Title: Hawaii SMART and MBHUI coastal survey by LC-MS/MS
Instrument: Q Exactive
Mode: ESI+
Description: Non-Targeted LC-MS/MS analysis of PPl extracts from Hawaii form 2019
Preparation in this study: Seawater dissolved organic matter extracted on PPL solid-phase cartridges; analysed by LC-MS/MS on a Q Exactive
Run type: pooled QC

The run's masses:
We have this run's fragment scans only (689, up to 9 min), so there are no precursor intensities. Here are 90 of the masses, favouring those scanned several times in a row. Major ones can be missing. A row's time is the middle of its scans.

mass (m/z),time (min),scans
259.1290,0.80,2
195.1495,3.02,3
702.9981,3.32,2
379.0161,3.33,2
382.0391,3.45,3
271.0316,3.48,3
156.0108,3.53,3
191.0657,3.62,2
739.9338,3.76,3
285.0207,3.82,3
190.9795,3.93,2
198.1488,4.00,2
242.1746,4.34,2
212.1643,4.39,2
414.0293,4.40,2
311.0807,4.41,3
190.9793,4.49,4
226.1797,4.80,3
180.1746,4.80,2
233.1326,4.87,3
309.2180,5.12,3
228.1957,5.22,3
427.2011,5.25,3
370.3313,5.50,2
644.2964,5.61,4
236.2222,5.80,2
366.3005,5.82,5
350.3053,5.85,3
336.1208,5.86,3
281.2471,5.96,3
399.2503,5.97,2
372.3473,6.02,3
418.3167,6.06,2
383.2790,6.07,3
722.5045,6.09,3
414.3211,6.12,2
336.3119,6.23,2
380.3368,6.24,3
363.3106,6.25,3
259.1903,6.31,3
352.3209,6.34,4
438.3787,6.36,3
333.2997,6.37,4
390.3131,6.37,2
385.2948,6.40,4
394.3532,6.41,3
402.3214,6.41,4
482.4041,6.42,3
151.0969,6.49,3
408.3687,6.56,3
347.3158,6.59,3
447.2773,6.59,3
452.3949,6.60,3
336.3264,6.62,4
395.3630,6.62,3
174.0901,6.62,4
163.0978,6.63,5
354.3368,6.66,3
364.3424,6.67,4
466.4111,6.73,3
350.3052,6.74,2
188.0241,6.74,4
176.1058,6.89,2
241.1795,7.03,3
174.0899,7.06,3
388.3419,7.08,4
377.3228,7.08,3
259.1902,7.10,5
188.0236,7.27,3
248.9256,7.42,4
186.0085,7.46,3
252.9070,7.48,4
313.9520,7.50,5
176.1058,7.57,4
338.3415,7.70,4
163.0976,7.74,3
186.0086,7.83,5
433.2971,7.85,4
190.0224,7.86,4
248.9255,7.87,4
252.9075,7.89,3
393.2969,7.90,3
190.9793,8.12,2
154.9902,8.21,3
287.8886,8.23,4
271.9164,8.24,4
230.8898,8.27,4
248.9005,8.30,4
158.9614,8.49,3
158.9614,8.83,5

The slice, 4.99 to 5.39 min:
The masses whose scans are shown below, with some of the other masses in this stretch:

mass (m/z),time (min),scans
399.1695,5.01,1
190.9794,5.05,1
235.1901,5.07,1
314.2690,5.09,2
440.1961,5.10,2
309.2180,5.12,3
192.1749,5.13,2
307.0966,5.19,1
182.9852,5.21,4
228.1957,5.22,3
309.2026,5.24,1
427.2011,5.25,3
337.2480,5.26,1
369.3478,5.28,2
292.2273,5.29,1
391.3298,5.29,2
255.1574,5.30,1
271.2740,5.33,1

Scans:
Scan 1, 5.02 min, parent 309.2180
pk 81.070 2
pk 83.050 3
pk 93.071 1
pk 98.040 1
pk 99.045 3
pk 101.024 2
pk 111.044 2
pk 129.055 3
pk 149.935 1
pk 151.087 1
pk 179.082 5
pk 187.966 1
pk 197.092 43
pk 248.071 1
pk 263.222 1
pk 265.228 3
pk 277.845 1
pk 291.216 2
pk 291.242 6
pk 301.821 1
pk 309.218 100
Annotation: Formula candidates: C17H29N2O3+ 0.13. Small ions: 129.055 C6H9O3+, 111.044 C6H7O2+, 101.024 C4H5O3+, 99.045 C5H7O2+, 83.050 C5H7O+.

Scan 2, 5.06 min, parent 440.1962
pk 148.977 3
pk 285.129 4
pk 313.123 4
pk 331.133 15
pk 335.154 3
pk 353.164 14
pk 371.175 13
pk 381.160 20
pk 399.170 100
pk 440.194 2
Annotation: No confident match or formula.

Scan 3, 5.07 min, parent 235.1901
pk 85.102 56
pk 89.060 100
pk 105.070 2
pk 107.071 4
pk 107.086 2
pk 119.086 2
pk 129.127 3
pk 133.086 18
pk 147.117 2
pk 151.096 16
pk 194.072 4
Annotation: Tentatively 2-[2-(2-hexoxyethoxy)ethoxy]ethanol, CCCCCCOCCOCCOCCO (C12H26O4, [M+H]+). Confidence 0.54. Class: Organooxygen compounds.
Possible structures for C12H26O4 [M+H]+ (probability):
2-[2-(2-hexoxyethoxy)ethoxy]ethanol, CCCCCCOCCOCCOCCO (0.54)
2-[2-[2-(4-methylpentoxy)ethoxy]ethoxy]ethanol, CC(C)CCCOCCOCCOCCO (0.11)
CCC(C)CCOCCOCCOCCO (in silico) (0.03)
something else (0.32)
Peaks:
85.102 = C6H13+ (C6H14O4 lost)
89.060 = C4H9O2+ (C8H18O2 lost)
133.086 = C6H13O3+ (C6H14O lost)
151.096 = C6H15O4+ (C6H12 lost)

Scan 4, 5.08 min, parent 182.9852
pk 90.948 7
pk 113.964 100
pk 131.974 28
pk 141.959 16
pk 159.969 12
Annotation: Likely inorganic or metal-containing ion. Confidence 0.80.

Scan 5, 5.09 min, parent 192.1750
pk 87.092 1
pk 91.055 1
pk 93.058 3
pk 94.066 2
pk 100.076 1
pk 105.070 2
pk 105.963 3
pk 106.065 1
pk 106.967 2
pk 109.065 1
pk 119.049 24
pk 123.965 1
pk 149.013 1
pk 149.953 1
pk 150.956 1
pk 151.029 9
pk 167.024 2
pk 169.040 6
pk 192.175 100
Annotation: Small ions: 106.065 C7H8N+, 105.070 C8H9+, 94.066 C6H8N+.

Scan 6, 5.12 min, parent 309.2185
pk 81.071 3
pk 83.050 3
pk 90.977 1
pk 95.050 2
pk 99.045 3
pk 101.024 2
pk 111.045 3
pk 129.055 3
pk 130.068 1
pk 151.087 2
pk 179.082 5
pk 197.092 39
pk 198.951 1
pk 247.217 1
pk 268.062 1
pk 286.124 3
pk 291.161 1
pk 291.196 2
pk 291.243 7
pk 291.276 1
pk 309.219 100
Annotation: Small ions: 129.055 C6H9O3+, 111.045 C6H7O2+, 99.045 C5H7O2+.

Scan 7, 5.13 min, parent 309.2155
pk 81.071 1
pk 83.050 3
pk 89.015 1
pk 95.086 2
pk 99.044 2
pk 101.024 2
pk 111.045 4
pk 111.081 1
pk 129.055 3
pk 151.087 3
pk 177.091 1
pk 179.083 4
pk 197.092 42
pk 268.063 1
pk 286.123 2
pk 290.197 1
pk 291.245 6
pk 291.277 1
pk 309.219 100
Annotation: Small ions: 151.087 C8H11N2O+, 129.055 C6H9O3+, 99.044 C5H7O2+, 83.050 C5H7O+.

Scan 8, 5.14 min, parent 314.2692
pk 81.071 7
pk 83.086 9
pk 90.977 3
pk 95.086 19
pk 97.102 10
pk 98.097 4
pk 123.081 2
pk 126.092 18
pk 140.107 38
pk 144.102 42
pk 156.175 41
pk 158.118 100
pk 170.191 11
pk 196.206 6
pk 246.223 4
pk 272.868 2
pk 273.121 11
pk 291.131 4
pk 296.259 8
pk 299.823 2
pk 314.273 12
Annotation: The ion is C18H36NO3+. Confidence 1.00.
Peaks:
81.071 = C6H9+
83.086 = C6H11+
95.086 = C7H11+
97.102 = C7H13+
98.097 = C6H12N+
126.092 = C7H12NO+ (C11H24O2 lost)
140.107 = C8H14NO+ (C10H22O2 lost)
144.102 = C7H14NO2+ (C11H22O lost)
156.175 = C10H22N+ (C8H14O3 lost)
158.118 = C8H16NO2+ (C10H20O lost)
170.191 = C11H24N+ (C7H12O3 lost)
196.206 = C13H26N+ (C5H10O3 lost)
246.223 = C17H28N+
296.259 = C18H34NO2+ (H2O lost)
314.273 = precursor

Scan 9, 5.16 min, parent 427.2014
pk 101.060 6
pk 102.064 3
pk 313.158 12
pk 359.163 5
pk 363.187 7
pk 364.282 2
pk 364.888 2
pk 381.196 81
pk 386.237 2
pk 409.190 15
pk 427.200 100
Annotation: Precursor loses CH2O2 to 381.196. Small ions: 101.060 C5H9O2+.

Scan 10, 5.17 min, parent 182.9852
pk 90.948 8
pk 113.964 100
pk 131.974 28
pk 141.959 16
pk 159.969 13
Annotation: Likely inorganic or metal-containing ion. Confidence 0.80.

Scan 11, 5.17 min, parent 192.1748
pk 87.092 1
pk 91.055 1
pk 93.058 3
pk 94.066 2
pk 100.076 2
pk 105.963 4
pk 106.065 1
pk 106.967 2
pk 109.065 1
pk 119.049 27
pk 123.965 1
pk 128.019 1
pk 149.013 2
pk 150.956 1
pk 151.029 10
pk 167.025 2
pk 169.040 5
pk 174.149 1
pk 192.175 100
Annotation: Small ions: 94.066 C6H8N+.

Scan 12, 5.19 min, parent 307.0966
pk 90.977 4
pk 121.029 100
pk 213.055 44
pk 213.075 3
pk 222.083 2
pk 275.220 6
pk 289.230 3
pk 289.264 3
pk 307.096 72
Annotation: Ion C19H15O4+, likely [M+H]+ of C19H14O4; structure open. Confidence 0.97. Class: Benzene and substituted derivatives.
Possible structures for C19H14O4 [M+H]+ (probability):
O=C(c1ccc(O)cc1)c1ccc(O)cc1-c1ccc(O)cc1 (0.11)
[4-(4-hydroxyphenoxy)phenyl]-(4-hydroxyphenyl)methanone, O=C(c1ccc(O)cc1)c1ccc(Oc2ccc(O)cc2)cc1 (0.04)
O=C(c1ccc(O)cc1)c1ccc(O)c(-c2ccc(O)cc2)c1 (0.03)
something else (0.82)
Peaks:
121.029 = C7H5O2+ (C12H10O2 lost)
213.055 = C13H9O3+ (C6H6O lost)
307.096 = precursor

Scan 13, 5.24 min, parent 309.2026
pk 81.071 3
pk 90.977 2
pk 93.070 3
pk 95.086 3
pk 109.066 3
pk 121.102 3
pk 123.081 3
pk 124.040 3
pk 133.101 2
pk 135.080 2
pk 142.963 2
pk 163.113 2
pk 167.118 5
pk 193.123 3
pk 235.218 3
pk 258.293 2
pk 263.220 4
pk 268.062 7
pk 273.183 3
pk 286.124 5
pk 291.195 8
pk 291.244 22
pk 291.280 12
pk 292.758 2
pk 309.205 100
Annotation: Precursor loses 2 H2O to 273.183. Small ions: 93.070 C7H9+.

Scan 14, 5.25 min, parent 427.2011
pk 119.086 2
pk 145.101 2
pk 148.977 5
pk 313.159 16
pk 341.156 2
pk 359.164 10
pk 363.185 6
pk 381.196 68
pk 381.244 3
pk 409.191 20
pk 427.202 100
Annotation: Formula candidates: C19H31N4O5S+ 0.27. Precursor loses H2O to 409.191, CH2O2 to 381.196.

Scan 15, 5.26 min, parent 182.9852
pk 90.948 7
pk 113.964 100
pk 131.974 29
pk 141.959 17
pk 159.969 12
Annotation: Likely inorganic or metal-containing ion. Confidence 0.80.

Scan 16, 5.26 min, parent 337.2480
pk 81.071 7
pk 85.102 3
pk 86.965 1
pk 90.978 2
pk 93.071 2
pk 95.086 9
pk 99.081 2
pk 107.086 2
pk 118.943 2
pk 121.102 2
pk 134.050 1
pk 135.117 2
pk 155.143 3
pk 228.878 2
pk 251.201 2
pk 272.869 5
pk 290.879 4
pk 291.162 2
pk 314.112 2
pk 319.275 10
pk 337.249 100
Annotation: Small ions: 135.117 C10H15+, 121.102 C9H13+, 107.086 C8H11+, 95.086 C7H11+, 85.102 C6H13+, 81.071 C6H9+.

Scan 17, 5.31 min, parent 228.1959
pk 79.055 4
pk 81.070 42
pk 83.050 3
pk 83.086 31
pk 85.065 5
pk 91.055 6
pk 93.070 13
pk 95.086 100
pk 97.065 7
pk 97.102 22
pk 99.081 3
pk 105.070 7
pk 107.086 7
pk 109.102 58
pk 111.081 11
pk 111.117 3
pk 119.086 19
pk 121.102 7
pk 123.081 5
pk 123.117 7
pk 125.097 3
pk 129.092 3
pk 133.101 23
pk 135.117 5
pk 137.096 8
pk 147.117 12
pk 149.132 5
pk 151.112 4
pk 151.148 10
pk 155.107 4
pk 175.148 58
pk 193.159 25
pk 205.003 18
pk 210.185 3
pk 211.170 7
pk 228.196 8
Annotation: The ion is C13H26NO2+. Confidence 1.00. Class: Fatty Acyls.
Peaks:
81.070 = C6H9+ (C7H17NO2 lost)
83.086 = C6H11+ (C7H15NO2 lost)
85.065 = C5H9O+ (C8H17NO lost)
91.055 = C7H7+
93.070 = C7H9+
95.086 = C7H11+ (C6H15NO2 lost)
97.065 = C6H9O+ (C7H17NO lost)
97.102 = C7H13+ (C6H13NO2 lost)
105.070 = C8H9+
107.086 = C8H11+
109.102 = C8H13+ (C5H13NO2 lost)
111.081 = C7H11O+ (C6H15NO lost)
119.086 = C9H11+
121.102 = C9H13+
123.081 = C8H11O+
123.117 = C9H15+ (C4H11NO2 lost)
133.101 = C10H13+
135.117 = C10H15+
147.117 = C11H15+
149.132 = C11H17+
151.148 = C11H19+ (C2H7NO2 lost)
175.148 = C13H19+ (2 H2O + NH3 lost)
193.159 = C13H21O+ (H2O + NH3 lost)
211.170 = C13H23O2+ (NH3 lost)
228.196 = precursor

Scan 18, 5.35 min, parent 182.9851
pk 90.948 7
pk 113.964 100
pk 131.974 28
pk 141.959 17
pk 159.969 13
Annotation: Likely inorganic or metal-containing ion. Confidence 0.80.

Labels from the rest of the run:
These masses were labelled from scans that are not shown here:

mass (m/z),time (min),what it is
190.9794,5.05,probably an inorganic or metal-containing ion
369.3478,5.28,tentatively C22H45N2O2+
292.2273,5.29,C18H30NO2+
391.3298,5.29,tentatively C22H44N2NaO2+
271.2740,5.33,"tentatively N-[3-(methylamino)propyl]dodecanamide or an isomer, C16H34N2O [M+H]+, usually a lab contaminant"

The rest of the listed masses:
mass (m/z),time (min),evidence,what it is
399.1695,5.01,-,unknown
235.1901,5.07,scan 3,"tentatively 2-[2-(2-hexoxyethoxy)ethoxy]ethanol, C12H26O4 [M+H]+, usually a lab contaminant"
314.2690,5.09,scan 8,C18H36NO3+
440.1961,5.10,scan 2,unknown
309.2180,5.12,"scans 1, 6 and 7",unknown
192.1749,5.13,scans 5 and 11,unknown
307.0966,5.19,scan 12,probably C19H14O4 [M+H]+
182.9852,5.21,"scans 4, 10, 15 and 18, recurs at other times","probably an inorganic or metal-containing ion (perhaps background, or a peak's tail)"
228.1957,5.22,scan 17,C13H26NO2+
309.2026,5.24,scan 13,unknown
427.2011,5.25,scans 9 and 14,unknown
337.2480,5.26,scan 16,unknown
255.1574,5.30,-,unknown